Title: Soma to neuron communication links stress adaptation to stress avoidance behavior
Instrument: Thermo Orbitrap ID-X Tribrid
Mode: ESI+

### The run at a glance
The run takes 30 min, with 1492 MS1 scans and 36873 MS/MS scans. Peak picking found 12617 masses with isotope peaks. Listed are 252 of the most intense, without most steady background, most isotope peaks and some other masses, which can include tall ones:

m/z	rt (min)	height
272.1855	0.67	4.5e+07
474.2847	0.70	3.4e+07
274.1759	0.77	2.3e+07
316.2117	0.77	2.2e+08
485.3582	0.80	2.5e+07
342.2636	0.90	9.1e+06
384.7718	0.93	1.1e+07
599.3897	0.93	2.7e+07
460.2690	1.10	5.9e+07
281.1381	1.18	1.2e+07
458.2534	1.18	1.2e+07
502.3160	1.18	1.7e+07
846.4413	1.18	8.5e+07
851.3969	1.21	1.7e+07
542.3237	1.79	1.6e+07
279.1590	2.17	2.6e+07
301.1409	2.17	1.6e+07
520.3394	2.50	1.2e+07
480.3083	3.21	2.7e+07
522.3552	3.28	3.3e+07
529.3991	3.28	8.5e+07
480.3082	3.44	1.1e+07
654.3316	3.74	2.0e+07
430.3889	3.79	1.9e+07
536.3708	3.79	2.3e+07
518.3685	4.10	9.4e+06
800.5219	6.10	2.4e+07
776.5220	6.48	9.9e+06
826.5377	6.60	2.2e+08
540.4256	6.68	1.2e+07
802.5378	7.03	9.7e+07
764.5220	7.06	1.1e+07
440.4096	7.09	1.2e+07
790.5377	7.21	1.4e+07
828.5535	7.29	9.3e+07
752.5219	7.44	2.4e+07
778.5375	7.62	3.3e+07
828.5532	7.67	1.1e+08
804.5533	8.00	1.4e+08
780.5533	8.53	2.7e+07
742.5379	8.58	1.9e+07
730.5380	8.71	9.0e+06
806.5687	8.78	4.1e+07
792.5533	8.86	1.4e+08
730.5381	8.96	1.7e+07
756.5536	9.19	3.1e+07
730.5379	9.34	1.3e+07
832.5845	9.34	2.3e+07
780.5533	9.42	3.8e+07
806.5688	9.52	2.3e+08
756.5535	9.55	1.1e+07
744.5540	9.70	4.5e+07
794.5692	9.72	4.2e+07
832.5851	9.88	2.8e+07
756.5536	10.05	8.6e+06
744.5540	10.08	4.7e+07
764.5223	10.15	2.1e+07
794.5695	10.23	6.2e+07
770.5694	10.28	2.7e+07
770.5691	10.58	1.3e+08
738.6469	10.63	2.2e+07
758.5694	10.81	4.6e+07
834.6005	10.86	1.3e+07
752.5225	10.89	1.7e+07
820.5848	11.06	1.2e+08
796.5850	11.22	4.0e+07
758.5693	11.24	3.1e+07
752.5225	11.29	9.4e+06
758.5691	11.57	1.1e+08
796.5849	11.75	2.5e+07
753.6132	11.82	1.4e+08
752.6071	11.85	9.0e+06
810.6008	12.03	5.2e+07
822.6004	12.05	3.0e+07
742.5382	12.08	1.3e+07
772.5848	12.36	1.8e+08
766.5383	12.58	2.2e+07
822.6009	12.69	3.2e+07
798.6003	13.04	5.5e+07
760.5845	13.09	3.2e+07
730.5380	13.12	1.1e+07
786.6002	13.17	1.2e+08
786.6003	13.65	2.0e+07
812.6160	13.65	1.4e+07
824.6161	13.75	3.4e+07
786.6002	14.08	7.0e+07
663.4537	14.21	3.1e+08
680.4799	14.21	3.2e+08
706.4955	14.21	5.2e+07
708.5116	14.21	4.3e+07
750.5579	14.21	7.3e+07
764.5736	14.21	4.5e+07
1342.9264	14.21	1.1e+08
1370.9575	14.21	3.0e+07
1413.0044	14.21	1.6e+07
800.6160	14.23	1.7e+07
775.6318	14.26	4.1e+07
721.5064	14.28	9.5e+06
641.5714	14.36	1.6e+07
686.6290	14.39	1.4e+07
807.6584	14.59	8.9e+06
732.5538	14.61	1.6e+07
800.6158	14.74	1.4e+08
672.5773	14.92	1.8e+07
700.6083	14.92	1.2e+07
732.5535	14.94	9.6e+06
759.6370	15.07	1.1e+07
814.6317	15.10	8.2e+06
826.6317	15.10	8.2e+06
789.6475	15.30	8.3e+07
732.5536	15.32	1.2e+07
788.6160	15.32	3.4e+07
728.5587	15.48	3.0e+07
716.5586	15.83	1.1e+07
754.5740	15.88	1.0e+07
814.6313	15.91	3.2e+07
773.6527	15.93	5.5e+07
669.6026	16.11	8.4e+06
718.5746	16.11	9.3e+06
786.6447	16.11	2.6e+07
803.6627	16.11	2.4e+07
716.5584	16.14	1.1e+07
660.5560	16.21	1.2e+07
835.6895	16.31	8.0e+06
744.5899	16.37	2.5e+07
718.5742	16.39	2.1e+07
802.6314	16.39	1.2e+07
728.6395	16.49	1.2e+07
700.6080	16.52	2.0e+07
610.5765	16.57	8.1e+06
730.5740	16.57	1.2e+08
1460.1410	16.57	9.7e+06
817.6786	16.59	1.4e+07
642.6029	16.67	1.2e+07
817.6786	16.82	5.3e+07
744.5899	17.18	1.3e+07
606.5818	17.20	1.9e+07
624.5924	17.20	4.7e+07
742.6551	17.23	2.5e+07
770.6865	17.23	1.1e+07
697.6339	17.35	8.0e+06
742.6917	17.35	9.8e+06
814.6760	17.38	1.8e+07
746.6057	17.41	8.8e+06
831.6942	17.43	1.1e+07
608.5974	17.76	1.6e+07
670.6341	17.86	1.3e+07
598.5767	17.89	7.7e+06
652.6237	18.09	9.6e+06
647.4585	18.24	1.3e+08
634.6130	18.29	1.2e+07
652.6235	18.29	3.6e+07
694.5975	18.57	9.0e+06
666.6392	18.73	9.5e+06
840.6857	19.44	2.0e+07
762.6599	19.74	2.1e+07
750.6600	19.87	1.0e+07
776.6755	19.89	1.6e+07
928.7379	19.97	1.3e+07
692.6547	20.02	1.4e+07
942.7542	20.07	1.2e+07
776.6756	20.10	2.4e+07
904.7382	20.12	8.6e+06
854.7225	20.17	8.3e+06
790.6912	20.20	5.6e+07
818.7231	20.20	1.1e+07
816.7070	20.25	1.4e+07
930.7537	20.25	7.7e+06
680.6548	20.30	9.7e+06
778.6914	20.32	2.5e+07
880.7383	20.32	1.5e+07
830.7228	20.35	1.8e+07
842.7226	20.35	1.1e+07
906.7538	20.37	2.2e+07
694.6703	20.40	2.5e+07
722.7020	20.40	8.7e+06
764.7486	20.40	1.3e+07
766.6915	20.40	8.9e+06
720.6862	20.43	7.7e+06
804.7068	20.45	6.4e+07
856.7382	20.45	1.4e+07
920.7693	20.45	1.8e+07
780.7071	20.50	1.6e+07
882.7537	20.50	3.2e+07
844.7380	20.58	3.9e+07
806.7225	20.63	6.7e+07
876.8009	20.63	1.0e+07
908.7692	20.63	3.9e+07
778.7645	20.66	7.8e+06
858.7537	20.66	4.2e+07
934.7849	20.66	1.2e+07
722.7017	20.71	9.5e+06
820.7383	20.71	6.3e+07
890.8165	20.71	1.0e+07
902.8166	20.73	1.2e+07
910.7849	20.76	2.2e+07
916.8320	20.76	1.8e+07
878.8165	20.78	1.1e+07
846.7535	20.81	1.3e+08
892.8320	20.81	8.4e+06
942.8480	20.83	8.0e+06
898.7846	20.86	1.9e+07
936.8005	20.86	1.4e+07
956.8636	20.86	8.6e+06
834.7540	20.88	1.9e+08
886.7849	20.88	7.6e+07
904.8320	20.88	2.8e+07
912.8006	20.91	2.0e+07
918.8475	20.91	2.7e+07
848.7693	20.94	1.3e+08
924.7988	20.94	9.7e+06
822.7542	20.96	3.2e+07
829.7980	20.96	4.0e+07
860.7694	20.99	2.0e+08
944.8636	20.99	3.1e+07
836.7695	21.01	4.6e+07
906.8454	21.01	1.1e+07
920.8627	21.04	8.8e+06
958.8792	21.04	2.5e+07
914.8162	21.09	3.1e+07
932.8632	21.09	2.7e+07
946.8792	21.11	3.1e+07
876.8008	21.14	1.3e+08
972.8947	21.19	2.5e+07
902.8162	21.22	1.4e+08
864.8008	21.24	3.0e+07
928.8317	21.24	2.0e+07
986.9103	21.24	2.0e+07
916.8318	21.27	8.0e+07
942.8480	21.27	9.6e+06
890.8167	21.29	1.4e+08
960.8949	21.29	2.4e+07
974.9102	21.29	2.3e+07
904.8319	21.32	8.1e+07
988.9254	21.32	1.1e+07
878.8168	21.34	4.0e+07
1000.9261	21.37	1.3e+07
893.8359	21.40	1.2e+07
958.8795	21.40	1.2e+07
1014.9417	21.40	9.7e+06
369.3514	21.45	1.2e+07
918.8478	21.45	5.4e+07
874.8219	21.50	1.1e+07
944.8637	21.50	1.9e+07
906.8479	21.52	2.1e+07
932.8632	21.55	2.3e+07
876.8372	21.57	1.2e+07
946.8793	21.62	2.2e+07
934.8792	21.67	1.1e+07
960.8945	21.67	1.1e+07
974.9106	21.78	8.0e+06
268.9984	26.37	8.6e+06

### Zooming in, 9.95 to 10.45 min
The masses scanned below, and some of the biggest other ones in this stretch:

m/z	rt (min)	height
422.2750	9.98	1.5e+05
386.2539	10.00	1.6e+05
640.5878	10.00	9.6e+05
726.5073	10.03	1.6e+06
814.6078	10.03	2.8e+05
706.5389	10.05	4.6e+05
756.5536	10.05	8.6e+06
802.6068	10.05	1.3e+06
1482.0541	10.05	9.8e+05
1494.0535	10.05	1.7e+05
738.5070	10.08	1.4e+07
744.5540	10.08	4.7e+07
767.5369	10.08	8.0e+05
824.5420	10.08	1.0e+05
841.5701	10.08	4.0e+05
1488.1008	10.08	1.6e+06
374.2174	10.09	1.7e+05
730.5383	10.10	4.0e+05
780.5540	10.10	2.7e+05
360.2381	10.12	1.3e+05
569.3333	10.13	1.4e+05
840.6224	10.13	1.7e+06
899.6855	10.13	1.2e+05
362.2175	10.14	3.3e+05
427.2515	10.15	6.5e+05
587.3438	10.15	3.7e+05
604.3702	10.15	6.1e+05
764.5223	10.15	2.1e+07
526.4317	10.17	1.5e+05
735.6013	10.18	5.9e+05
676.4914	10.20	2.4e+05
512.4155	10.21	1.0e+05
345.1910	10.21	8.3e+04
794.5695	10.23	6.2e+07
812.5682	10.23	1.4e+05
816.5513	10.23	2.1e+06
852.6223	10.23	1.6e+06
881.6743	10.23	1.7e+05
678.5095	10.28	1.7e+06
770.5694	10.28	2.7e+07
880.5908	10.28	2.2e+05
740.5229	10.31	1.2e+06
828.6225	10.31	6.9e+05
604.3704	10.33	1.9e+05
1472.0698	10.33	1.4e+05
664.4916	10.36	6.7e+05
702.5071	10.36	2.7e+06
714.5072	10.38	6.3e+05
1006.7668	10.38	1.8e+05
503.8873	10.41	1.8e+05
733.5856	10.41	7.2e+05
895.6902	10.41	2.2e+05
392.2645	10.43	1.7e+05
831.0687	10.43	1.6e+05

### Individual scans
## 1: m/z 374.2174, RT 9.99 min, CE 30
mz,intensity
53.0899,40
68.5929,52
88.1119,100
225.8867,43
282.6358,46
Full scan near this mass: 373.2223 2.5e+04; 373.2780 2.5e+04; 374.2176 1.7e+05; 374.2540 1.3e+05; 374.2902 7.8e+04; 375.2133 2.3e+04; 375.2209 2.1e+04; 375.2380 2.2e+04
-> Best ion formula, uncertain: C18H32NO7+. A better scan would help confirm this. Much of the strong signal is not assigned to this ion. The spectrum may be mixed.

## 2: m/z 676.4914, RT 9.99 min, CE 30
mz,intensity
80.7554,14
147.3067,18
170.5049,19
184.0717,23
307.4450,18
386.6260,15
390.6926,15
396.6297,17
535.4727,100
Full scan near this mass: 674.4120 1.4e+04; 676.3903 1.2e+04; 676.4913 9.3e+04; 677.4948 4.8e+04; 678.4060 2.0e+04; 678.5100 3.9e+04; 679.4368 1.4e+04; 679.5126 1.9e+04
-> Composition C36H71NO8P+; not identified further.
Assigned peaks: m/z 535.4727 C34H63O4+

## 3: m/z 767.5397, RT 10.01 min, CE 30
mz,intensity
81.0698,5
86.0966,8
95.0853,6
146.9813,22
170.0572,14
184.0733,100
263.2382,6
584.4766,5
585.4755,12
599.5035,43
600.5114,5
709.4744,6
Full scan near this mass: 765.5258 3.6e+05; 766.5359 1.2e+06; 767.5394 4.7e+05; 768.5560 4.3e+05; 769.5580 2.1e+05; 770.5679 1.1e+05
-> Best ion formula, uncertain: C41H78NNaO8P+. The selected precursor is its M+1 isotope peak.

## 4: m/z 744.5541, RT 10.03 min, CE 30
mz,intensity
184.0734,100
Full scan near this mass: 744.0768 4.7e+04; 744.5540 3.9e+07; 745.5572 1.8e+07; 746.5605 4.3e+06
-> Ion C41H79NO8P+, likely [M+H]+ of C41H78NO8P; structure open.
Assigned peaks: m/z 184.0734 C5H15NO4P+

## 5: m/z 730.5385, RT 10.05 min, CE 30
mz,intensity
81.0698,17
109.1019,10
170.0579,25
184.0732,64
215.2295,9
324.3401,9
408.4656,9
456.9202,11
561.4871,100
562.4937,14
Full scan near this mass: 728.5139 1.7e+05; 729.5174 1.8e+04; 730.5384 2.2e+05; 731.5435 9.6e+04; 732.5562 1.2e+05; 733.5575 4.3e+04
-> Level 3: PC 32:2 | C40H76NO8P | [M+H]+.
Assigned peaks: m/z 81.0698 C6H9+; m/z 109.1019 C8H13+; m/z 170.0579 C4H13NO4P+; m/z 184.0732 C5H15NO4P+; m/z 561.4871 C36H65O4+; m/z 562.4937 C32H69NO4P+

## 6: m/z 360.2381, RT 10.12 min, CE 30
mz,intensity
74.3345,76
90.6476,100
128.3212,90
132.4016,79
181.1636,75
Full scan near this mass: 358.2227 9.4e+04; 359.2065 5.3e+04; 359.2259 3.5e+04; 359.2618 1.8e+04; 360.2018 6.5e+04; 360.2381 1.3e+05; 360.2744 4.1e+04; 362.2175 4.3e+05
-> Best ion formula, uncertain: C18H34NO6+. A better scan would help confirm this. Much of the strong signal is not assigned to this ion.

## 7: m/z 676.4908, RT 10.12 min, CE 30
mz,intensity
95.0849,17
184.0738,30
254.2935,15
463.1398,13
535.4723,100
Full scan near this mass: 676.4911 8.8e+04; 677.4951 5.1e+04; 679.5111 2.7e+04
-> Composition C36H71NO8P+; not identified further.
Assigned peaks: m/z 95.0849 C7H11+; m/z 184.0738 C5H15NO4P+; m/z 535.4723 C34H63O4+

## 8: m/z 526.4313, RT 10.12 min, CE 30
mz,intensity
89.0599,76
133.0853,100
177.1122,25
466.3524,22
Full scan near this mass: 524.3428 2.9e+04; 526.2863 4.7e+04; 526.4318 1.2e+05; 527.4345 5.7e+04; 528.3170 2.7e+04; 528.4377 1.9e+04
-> Ion C27H60NO8+, likely [M+NH4]+ of C27H56O8; structure open.
Possible structures for C27H56O8 [M+NH4]+ (probability): CCCCCCCCCCCCCOCCOCCOCCOCCOCCOCCOCCO: 0.15; none of these: 0.85

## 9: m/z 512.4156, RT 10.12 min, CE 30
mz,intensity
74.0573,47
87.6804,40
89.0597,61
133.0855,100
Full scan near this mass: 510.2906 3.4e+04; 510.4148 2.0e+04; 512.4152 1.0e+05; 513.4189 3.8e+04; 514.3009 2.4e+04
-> Ion C26H58NO8+, likely [M+NH4]+ of C26H54O8; structure open.
Possible structures for C26H54O8 [M+NH4]+ (probability): Dodecylheptaglycol, CCCCCCCCCCCCOCCOCCOCCOCCOCCOCCOCCO: 0.37; none of these: 0.63
Assigned peaks: m/z 89.0597 C4H9O2+; m/z 133.0855 C6H13O3+

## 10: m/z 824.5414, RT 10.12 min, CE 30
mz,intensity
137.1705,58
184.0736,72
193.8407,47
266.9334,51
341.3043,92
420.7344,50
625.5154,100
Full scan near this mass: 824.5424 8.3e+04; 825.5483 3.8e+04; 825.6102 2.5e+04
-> Best ion formula, uncertain: C45H79NO10P+. A better scan would help confirm this.

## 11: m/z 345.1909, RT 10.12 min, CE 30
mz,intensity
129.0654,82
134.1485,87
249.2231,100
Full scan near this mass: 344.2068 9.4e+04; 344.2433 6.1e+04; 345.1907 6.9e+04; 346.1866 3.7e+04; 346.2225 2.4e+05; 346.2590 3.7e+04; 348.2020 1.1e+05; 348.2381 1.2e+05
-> Best ion formula, uncertain: C17H29O7+. This ion alone may not settle the call. Much of the strong signal is not assigned to this ion.

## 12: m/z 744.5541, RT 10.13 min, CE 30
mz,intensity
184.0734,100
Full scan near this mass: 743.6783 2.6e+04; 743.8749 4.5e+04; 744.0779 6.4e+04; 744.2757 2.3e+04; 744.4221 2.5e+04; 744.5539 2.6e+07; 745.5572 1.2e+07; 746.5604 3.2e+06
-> Ion C41H79NO8P+, likely [M+H]+ of C41H78NO8P; structure open. Class: Glycerophospholipids.
Assigned peaks: m/z 184.0734 C5H15NO4P+

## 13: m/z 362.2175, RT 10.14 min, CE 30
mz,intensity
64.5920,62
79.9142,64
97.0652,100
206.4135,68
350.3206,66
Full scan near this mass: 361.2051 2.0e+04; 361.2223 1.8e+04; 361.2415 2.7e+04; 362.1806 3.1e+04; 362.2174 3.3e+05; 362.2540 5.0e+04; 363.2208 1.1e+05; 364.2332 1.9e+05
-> Best ion formula, uncertain: C17H32NO7+. A better scan would help confirm this. Much of the strong signal is not assigned to this ion.

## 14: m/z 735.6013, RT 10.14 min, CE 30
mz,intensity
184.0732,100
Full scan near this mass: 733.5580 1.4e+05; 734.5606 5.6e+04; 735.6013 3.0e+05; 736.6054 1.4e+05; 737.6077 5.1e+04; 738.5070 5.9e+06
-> A weak lead: SM 35:0;O3, C40H83N2O7P, [M+H]+.
Assigned peaks: m/z 184.0732 C5H15NO4P+

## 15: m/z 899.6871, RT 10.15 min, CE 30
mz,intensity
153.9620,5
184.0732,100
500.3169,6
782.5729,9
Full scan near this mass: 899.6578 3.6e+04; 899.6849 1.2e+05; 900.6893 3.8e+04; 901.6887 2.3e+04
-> Likely the lipid PC 42:4;O (C50H92NO9P, [M+NH4]+). A better scan would help confirm this.
Assigned peaks: m/z 184.0732 C5H15NO4P+

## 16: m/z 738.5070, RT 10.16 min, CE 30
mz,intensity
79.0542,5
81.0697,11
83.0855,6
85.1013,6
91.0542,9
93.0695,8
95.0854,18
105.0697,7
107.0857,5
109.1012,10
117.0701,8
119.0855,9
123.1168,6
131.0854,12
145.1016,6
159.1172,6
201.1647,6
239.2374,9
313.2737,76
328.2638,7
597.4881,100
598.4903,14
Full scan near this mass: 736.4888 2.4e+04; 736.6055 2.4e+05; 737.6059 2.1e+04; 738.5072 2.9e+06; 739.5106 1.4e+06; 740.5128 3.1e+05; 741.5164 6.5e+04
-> Lipid: PE 36:5 (C41H72NO8P, [M+H]+).
Assigned peaks: m/z 79.0542 C6H7+; m/z 81.0697 C6H9+; m/z 83.0855 C6H11+; m/z 85.1013 C6H13+; m/z 91.0542 C7H7+; m/z 93.0695 C7H9+; m/z 95.0854 C7H11+; m/z 105.0697 C8H9+; m/z 107.0857 C8H11+; m/z 109.1012 C8H13+; m/z 117.0701 C9H9+; m/z 119.0855 C9H11+; m/z 123.1168 C9H15+; m/z 131.0854 C10H11+; m/z 145.1016 C11H13+; m/z 159.1172 C12H15+; m/z 239.2374 C16H31O+; m/z 313.2737 C19H37O3+; m/z 328.2638 C22H34NO+; m/z 597.4881 C39H65O4+

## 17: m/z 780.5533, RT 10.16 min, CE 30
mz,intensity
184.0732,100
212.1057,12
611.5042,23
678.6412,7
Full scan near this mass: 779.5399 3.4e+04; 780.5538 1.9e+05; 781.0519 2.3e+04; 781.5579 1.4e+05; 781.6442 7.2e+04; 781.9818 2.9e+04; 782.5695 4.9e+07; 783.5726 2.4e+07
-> Ion C44H79NO8P+, likely [M+H]+ of C44H78NO8P; structure open.
Assigned peaks: m/z 184.0732 C5H15NO4P+; m/z 212.1057 C14H14NO+

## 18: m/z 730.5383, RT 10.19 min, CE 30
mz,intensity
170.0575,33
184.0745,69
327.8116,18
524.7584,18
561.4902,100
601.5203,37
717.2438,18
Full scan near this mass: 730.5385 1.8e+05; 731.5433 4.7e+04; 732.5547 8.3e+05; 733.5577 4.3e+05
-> Ion C40H77NO8P+, likely [M+H]+ of C40H76NO8P; structure open.
Possible structures for C40H76NO8P [M+H]+ (probability): PE-NMe2(18:2(9Z,12Z)/15:0), CCCCCC=CCC=CCCCCCCCC(=O)OCC(COP(=O)(O)OCCN(C)C)OC(=O)CCCCCCCCCCCCCC: 0.29; PE-NMe2(15:0/18:2(9Z,12Z)), CCCCCC=CCC=CCCCCCCCC(=O)OC(COC(=O)CCCCCCCCCCCCCC)COP(=O)(O)OCCN(C)C: 0.27; none of these: 0.44
Assigned peaks: m/z 170.0575 C4H13NO4P+; m/z 561.4902 C39H63NO+•

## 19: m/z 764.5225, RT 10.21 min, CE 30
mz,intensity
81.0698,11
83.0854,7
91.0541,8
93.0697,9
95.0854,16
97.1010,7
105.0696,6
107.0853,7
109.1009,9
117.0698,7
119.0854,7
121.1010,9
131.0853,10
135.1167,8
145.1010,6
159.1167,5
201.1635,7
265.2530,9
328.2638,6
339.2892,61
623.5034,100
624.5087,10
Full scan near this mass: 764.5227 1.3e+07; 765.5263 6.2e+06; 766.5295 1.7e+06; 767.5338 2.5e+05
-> PE 38:6, C43H74NO8P, [M+H]+; phosphatidylethanolamine by its class-specific fragments.
Assigned peaks: m/z 81.0698 C6H9+; m/z 83.0854 C6H11+; m/z 91.0541 C7H7+; m/z 93.0697 C7H9+; m/z 95.0854 C7H11+; m/z 97.1010 C7H13+; m/z 105.0696 C8H9+; m/z 107.0853 C8H11+; m/z 109.1009 C8H13+; m/z 117.0698 C9H9+; m/z 119.0854 C9H11+; m/z 121.1010 C9H13+; m/z 131.0853 C10H11+; m/z 135.1167 C10H15+; m/z 145.1010 C11H13+; m/z 159.1167 C12H15+; m/z 201.1635 C15H21+; m/z 265.2530 C18H33O+; m/z 328.2638 C22H34NO+; m/z 339.2892 C21H39O3+; m/z 623.5034 C41H67O4+

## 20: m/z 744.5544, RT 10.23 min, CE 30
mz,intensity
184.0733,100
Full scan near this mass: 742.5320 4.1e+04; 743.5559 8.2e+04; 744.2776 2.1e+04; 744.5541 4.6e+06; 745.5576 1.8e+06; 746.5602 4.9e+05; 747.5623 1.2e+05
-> Ion C41H79NO8P+, likely [M+H]+ of C41H78NO8P; structure open. Class: Glycerophospholipids.
Assigned peaks: m/z 184.0733 C5H15NO4P+

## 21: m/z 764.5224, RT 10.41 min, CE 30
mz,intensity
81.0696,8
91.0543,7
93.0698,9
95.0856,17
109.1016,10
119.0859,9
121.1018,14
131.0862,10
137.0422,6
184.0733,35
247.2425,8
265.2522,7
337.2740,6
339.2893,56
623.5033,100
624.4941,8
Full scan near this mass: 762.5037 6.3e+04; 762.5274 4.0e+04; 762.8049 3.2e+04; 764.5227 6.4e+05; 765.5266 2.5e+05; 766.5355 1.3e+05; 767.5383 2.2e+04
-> Composition C43H75NO8P+; not identified further.
Assigned peaks: m/z 81.0696 C6H9+; m/z 91.0543 C7H7+; m/z 93.0698 C7H9+; m/z 95.0856 C7H11+; m/z 109.1016 C8H13+; m/z 119.0859 C9H11+; m/z 121.1018 C9H13+; m/z 131.0862 C10H11+; m/z 184.0733 C5H15NO4P+; m/z 247.2425 C18H31+; m/z 265.2522 C18H33O+; m/z 337.2740 C21H37O3+; m/z 339.2893 C21H39O3+; m/z 623.5033 C41H67O4+

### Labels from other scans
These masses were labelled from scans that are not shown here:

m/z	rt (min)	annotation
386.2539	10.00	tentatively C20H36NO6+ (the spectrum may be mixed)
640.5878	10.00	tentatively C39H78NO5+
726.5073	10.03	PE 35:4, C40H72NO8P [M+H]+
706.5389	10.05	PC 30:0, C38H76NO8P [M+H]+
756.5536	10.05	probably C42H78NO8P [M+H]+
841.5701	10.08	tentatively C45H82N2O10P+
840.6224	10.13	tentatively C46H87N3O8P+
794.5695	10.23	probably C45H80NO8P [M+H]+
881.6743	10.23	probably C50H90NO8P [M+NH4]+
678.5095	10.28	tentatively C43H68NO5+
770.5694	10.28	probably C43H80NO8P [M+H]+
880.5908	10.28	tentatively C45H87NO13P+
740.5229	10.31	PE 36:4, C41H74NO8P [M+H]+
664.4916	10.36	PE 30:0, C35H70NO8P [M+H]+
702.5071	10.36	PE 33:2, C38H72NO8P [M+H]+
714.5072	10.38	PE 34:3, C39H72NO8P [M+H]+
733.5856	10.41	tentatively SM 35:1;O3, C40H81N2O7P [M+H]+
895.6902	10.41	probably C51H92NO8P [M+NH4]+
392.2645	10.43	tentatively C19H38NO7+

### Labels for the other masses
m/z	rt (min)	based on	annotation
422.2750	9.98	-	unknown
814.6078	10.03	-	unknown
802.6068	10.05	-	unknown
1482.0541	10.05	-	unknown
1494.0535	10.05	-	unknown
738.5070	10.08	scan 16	PE 36:5, C41H72NO8P [M+H]+
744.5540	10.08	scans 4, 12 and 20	probably C41H78NO8P [M+H]+
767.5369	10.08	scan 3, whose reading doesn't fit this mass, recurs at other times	unknown (perhaps background, or a peak's tail)
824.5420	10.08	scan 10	tentatively C45H79NO10P+
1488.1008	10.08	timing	probably [2M+H]+ of the molecule that gives 744.5540 (C41H78NO8P)
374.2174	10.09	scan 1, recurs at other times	tentatively C18H32NO7+ (the spectrum may be mixed) (perhaps background, or a peak's tail)
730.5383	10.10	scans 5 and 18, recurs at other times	PC 32:2, C40H76NO8P [M+H]+ (perhaps background, or a peak's tail)
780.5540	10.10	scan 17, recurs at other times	probably C44H78NO8P [M+H]+ (perhaps background, or a peak's tail)
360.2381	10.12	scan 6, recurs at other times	tentatively C18H34NO6+ (the spectrum may be mixed) (perhaps background, or a peak's tail)
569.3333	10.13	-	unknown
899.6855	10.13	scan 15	likely PC 42:4;O, C50H92NO9P [M+NH4]+
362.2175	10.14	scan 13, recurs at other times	tentatively C17H32NO7+ (the spectrum may be mixed) (perhaps background, or a peak's tail)
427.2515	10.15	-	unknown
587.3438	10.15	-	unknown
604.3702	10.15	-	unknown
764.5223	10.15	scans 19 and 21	PE 38:6, C43H74NO8P [M+H]+
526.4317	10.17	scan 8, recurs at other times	probably C27H56O8 [M+NH4]+ (perhaps background, or a peak's tail)
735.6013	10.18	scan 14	tentatively SM 35:0;O3, C40H83N2O7P [M+H]+
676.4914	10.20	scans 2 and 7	C36H71NO8P+
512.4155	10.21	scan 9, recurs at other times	probably C26H54O8 [M+NH4]+ (perhaps background, or a peak's tail)
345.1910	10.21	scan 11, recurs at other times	tentatively C17H29O7+ (the spectrum may be mixed) (perhaps background, or a peak's tail)
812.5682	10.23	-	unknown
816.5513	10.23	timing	probably [M+Na]+ of the molecule that gives 794.5695 (C45H80NO8P)
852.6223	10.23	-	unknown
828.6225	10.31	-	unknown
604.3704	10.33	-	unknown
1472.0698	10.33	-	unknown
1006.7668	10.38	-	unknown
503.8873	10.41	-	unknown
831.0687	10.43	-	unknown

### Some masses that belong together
- At 10.08 min, 2 masses probably come from one molecule, C41H78NO8P: 744.5540 [M+H]+ and 1488.1008 [2M+H]+.
- At 10.23 min, 2 masses probably come from one molecule, C45H80NO8P: 794.5695 [M+H]+ and 816.5513 [M+Na]+.